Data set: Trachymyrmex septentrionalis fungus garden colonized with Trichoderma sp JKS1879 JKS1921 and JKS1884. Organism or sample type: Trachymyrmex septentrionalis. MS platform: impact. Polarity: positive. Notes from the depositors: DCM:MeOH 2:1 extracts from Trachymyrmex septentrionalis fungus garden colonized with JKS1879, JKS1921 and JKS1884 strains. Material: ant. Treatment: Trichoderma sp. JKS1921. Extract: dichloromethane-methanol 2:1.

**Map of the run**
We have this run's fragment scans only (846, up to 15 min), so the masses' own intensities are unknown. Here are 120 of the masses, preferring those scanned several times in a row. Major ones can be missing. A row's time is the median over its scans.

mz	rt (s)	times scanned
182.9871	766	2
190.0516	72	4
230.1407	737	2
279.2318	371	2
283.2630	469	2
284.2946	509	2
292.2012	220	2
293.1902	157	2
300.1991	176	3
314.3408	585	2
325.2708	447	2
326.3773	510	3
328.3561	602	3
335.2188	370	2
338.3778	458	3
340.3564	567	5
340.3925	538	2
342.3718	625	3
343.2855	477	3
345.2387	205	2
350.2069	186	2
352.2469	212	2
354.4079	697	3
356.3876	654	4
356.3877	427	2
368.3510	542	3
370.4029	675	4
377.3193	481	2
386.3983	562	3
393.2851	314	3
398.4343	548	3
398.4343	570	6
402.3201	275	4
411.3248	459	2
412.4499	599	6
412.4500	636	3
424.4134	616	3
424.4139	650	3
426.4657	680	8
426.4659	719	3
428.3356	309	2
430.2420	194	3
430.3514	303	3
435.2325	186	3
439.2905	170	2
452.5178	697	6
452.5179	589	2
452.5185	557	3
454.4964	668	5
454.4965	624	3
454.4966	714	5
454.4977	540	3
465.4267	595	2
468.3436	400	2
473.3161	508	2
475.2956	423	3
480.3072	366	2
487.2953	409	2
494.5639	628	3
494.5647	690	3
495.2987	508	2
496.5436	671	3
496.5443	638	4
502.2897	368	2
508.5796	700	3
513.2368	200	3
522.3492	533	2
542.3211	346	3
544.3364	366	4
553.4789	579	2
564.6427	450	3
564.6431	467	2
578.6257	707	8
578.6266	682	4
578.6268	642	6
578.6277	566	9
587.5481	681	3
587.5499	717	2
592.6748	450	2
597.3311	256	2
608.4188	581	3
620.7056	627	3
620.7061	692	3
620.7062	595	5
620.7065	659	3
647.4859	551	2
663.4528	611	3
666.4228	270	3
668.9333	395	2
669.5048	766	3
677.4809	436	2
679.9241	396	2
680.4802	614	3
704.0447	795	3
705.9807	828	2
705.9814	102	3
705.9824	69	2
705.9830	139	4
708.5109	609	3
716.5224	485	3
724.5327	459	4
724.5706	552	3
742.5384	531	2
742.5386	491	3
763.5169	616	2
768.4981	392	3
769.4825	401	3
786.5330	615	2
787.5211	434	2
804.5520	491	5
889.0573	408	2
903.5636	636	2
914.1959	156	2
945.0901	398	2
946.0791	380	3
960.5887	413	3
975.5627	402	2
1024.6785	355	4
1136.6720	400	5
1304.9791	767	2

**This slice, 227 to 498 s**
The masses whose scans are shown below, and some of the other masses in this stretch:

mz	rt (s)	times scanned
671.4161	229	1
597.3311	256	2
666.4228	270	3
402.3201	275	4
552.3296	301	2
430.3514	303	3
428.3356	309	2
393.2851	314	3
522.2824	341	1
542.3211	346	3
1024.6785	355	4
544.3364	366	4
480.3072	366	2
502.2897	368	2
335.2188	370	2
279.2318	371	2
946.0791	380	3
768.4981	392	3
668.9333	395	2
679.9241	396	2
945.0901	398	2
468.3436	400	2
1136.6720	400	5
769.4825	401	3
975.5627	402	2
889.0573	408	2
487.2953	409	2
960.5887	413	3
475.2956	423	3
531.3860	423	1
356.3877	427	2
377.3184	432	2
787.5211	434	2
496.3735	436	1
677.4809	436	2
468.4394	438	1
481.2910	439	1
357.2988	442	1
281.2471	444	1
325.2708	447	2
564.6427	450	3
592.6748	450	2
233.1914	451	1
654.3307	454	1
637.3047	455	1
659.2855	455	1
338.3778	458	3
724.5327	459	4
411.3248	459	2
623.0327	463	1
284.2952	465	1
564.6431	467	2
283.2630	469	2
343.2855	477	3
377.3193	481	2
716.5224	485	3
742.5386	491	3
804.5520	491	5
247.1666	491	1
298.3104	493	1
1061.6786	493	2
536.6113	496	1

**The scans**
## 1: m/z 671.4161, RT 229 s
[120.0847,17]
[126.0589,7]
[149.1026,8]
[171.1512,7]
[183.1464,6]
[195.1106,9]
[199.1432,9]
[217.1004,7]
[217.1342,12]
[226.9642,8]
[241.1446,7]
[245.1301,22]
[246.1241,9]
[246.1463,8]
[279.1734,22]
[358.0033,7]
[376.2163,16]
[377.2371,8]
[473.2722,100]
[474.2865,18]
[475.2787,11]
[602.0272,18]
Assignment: Ion formula probably C35H55N6O7+. The call may need more than this one scan.
Peak assignments: m/z 171.1512 C9H19N2O+ | m/z 195.1106 C5H15N4O4+ | m/z 217.1342 C13H17N2O+ | m/z 245.1301 C14H17N2O2+ | m/z 246.1241 C13H16N3O2+ | m/z 246.1463 C10H20N3O4+ | m/z 279.1734 C15H23N2O3+ | m/z 473.2722 C20H37N6O7+ | m/z 474.2865 C27H40NO6+

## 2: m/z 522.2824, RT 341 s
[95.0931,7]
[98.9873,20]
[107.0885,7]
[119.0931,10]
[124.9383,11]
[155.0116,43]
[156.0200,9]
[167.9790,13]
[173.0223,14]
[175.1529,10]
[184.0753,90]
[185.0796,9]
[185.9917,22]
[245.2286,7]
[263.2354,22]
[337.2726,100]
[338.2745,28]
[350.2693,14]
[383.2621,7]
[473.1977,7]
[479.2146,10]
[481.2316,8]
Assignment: Ion formula C24H45NO9P+; adduct and structure open. A better scan would help confirm this.

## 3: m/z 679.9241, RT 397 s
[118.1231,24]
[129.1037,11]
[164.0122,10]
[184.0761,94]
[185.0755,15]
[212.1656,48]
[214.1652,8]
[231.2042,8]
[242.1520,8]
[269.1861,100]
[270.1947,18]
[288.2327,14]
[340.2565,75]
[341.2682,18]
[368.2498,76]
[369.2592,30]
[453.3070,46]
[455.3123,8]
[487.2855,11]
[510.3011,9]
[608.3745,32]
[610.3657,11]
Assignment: Low-mass fragments fit 129.1037 C6H13N2O+, 118.1231 C6H16NO+.

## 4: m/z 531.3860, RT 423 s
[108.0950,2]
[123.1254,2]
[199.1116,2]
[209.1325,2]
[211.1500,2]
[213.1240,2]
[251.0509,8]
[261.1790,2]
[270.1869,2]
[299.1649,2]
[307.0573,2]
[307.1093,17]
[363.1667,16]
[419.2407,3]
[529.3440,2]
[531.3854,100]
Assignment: Ion formula probably C27H56NaO8+. This ion alone may not settle the call.

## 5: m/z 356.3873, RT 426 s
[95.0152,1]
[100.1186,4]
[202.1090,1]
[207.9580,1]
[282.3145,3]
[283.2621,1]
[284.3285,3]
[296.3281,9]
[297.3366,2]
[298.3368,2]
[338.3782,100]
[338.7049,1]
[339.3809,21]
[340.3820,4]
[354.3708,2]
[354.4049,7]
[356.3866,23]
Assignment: Likely formula C23H49NO ([M+H]+, ion C23H50NO+). A better scan would help confirm this.
Peak assignments: m/z 338.3782 C23H48N+ | m/z 356.3866 precursor

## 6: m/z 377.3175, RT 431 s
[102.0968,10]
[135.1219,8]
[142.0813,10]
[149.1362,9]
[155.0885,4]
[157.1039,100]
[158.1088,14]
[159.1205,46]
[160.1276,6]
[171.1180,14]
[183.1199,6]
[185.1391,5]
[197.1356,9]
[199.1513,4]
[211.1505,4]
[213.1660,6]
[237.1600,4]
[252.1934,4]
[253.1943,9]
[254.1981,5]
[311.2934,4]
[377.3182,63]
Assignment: Ion formula probably C23H46KO+. This ion alone may not settle the call. Much of the strong signal is not assigned to this ion.

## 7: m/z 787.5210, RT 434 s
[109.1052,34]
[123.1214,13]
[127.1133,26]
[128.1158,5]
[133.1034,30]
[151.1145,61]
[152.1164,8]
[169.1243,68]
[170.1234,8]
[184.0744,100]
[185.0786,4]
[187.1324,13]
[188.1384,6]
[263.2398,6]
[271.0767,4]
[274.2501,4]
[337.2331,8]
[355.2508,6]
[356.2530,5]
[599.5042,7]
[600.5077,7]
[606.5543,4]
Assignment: Low-mass fragments fit 169.1243 C10H17O2+, 127.1133 C8H15O+.

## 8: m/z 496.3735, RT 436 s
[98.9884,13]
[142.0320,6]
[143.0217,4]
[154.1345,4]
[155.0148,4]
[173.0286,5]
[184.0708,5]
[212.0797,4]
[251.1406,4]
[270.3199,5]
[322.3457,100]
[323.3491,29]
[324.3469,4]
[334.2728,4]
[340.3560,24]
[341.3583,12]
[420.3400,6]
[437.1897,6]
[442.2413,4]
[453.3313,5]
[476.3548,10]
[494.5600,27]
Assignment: Ion formula probably C25H55NO6P+. A better scan would help confirm this.

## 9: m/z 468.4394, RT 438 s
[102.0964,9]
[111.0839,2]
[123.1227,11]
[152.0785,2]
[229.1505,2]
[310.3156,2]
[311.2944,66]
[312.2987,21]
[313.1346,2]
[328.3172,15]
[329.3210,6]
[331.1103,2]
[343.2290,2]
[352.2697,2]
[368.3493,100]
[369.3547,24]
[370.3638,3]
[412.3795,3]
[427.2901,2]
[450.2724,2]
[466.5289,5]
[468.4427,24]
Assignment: Ion formula C29H58NO3+; adduct and structure open. A better scan would help confirm this.

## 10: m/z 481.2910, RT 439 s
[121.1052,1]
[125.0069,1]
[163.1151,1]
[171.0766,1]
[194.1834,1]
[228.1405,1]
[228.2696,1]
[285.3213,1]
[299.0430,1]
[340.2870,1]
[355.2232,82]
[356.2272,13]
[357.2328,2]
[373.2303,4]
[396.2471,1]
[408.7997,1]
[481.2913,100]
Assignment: Ion formula probably C28H42NaO5+. A better scan would help confirm this.

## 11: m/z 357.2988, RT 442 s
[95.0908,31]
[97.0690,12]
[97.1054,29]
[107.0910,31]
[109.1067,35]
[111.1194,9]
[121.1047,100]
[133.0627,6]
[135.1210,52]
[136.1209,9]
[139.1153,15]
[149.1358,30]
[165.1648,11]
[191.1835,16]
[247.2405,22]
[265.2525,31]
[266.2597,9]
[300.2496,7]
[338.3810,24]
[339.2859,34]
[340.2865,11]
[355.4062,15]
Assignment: Ion formula C21H41O4+; adduct and structure open. Much of the strong signal is not assigned to this ion.

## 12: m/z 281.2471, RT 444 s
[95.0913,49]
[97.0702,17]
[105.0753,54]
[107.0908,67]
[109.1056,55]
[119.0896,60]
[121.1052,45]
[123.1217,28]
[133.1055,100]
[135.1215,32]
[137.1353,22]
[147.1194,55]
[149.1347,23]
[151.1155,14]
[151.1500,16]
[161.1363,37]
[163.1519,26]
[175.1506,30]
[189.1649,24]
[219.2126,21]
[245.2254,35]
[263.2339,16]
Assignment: Ion formula C18H33O2+; adduct and structure open. A better scan would help confirm this. Much of the strong signal is not assigned to this ion.

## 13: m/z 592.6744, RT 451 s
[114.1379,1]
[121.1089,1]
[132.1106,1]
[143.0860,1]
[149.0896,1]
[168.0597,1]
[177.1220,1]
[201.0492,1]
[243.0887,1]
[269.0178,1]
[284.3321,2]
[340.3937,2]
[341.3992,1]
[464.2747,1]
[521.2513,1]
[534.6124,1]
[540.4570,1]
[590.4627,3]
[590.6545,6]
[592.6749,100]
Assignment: Ion formula probably C41H86N+. A better scan would help confirm this.

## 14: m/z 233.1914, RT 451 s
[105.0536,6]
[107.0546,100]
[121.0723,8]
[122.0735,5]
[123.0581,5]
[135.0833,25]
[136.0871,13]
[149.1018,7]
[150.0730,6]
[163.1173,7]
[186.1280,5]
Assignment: Ion formula probably C16H25O+. The call may need more than this one scan. Much of the strong signal is not assigned to this ion.

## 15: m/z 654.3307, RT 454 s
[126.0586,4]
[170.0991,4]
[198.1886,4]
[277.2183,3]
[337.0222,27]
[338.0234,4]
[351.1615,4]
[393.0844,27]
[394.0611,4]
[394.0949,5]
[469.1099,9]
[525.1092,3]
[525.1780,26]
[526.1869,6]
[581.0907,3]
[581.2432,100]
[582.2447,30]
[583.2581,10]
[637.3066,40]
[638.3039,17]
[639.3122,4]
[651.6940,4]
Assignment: Ion formula probably C33H54NO8P2+. The call may need more than this one scan.
Peak assignments: m/z 581.2432 C29H43O8P2+ | m/z 583.2581 C29H45O8P2+ | m/z 637.3066 C33H51O8P2+ | m/z 638.3039 C32H50NO8P2+
Ranked candidates for C33H50O8P2 [M+NH4]+: CC(C)(C)c1ccc(OP2(=O)OCC3(CO2)COP(=O)(Oc2ccc(C(C)(C)C)cc2C(C)(C)C)OC3)c(C(C)(C)C)c1: 0.30 | something else: 0.70

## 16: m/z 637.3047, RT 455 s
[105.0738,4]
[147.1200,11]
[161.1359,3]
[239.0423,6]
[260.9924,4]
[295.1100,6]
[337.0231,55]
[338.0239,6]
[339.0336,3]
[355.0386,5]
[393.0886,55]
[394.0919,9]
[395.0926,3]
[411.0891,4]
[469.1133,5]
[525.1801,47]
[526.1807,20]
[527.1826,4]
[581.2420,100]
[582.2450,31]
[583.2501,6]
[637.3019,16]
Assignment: Ion formula probably C33H51O8P2+.
Peak assignments: m/z 393.0886 C15H23O8P2+ | m/z 525.1801 C25H35O8P2+ | m/z 581.2420 C29H43O8P2+ | m/z 637.3019 precursor

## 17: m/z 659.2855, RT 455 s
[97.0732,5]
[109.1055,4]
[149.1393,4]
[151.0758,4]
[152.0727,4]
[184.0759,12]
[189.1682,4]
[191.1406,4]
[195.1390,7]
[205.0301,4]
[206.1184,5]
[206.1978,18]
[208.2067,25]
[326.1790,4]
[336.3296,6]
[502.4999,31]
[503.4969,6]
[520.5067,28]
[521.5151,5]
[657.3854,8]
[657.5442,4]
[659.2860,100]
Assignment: Low-mass fragments fit 152.0727 C8H10NO2+, 149.1393 C5H17N4O+.

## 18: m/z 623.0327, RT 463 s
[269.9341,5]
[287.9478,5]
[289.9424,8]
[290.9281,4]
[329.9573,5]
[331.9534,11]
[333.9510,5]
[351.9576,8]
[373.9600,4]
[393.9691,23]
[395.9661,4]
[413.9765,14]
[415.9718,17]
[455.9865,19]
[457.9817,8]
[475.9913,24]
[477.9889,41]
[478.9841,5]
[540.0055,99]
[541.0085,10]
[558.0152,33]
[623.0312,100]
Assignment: Formula candidates: C21H19O22+ 0.17.

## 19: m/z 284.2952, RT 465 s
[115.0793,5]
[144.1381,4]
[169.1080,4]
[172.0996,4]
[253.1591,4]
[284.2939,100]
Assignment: Likely formula C18H37NO ([M+H]+, ion C18H38NO+).

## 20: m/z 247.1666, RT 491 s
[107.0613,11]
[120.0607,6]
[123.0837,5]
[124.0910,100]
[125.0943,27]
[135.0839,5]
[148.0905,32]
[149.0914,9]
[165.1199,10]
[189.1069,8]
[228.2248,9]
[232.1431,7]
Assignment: Ion formula probably C12H19N6+. A better scan would help confirm this. Much of the strong signal is not assigned to this ion.

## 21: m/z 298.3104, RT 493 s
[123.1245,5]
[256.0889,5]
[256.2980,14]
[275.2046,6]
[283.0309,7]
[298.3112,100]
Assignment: Ion formula probably C19H40NO+.

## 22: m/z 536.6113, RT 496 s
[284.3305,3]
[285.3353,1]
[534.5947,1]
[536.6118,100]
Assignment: Ion formula C37H78N+; adduct and structure open. A better scan would help confirm this.
Peak assignments: m/z 284.3305 C19H42N+ | m/z 536.6118 precursor
Ranked candidates for C37H77N [M+H]+: N-methyl-N-octadecyloctadecan-1-amine, CCCCCCCCCCCCCCCCCCN(C)CCCCCCCCCCCCCCCCCC: 0.39 | something else: 0.61

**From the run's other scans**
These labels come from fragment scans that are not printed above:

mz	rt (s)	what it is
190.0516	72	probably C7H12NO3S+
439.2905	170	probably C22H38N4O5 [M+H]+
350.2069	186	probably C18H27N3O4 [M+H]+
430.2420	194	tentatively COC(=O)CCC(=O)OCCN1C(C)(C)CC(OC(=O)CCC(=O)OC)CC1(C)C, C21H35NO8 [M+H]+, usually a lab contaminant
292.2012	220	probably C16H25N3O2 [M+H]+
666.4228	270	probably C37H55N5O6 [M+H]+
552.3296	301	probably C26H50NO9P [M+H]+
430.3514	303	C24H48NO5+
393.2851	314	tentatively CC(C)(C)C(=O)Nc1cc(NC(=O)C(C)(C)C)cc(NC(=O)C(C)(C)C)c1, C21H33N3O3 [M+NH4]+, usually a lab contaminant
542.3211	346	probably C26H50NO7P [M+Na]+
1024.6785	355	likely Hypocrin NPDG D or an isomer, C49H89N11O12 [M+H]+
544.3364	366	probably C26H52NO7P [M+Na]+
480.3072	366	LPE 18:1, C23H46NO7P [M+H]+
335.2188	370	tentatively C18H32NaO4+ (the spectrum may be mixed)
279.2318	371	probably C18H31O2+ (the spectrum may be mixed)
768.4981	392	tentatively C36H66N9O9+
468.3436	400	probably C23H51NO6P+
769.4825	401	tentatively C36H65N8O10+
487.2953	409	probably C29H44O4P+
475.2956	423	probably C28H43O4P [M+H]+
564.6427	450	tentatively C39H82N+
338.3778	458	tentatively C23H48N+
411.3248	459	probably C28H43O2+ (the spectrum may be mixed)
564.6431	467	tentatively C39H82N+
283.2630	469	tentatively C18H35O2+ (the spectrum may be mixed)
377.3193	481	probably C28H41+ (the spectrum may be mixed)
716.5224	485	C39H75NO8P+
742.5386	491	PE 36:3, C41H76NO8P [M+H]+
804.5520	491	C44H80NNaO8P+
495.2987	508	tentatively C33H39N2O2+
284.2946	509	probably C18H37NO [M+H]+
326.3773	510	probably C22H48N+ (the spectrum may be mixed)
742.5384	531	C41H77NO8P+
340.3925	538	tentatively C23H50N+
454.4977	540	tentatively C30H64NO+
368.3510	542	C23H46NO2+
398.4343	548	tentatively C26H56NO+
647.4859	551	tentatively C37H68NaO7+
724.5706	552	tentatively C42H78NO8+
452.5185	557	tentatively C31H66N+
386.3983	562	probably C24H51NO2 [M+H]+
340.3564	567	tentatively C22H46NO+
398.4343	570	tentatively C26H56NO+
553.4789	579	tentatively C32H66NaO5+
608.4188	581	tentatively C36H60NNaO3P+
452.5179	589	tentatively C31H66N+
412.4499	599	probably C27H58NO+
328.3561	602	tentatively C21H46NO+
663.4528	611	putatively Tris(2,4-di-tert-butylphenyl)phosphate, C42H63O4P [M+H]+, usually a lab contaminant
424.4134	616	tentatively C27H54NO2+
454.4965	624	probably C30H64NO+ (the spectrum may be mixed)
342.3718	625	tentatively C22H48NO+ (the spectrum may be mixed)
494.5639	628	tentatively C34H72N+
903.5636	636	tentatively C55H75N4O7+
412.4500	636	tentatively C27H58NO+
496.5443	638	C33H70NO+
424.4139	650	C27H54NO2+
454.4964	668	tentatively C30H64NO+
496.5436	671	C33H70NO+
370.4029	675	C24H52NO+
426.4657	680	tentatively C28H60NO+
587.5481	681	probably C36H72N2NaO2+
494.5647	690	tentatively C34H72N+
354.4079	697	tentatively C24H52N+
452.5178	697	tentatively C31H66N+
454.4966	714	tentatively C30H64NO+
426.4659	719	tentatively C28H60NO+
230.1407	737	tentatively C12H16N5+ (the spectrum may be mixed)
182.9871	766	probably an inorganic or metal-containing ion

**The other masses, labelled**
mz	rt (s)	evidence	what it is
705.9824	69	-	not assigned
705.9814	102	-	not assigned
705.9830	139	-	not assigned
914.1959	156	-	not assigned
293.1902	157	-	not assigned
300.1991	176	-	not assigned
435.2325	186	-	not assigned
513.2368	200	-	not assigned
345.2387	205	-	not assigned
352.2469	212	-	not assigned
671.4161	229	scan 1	tentatively C35H55N6O7+
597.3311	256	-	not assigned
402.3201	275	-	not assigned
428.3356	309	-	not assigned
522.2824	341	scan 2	probably C24H45NO9P+
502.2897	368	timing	probably [M+Na]+ of the molecule that gives 480.3072 (LPE 18:1)
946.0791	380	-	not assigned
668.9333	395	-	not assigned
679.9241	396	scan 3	not assigned
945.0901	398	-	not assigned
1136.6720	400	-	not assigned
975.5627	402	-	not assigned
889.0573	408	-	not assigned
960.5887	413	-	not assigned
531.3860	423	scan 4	tentatively C27H56NaO8+
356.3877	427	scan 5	probably C23H49NO [M+H]+
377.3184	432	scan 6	tentatively C23H46KO+ (the spectrum may be mixed)
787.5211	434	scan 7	not assigned
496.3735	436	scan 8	tentatively C25H55NO6P+
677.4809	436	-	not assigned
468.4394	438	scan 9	probably C29H58NO3+
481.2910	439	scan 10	tentatively C28H42NaO5+
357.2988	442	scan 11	probably C21H41O4+ (the spectrum may be mixed)
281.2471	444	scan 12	probably C18H33O2+ (the spectrum may be mixed)
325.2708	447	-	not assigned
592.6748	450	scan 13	tentatively C41H86N+
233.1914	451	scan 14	tentatively C16H25O+ (the spectrum may be mixed)
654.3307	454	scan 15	tentatively C33H54NO8P2+
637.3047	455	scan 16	tentatively C33H51O8P2+
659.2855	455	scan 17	not assigned
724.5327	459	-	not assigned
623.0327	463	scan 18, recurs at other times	not assigned (perhaps background, or a peak's tail)
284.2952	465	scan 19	probably C18H37NO [M+H]+
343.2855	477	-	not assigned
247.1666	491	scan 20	tentatively C12H19N6+ (the spectrum may be mixed)
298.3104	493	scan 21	tentatively C19H40NO+
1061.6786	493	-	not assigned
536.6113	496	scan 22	probably C37H78N+
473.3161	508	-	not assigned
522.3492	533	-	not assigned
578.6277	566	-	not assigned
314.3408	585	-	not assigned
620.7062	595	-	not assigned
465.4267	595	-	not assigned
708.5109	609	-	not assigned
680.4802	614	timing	probably [M+NH4]+ of the molecule that gives 663.4528 (putatively Tris(2,4-di-tert-butylphenyl)phosphate), usually a lab contaminant
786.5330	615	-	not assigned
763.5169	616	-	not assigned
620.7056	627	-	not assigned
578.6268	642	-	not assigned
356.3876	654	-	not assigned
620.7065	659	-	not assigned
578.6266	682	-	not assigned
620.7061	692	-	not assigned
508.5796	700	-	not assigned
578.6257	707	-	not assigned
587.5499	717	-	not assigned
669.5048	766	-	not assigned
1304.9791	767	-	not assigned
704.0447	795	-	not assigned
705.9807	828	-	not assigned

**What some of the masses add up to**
- At 366 s, 2 masses probably come from one molecule, LPE 18:1 (C23H46NO7P): 480.3072 [M+H]+ and 502.2897 [M+Na]+.
- At 611 s, 2 masses probably come from one molecule, putatively Tris(2,4-di-tert-butylphenyl)phosphate (C42H63O4P), usually a lab contaminant: 663.4528 [M+H]+ and 680.4802 [M+NH4]+.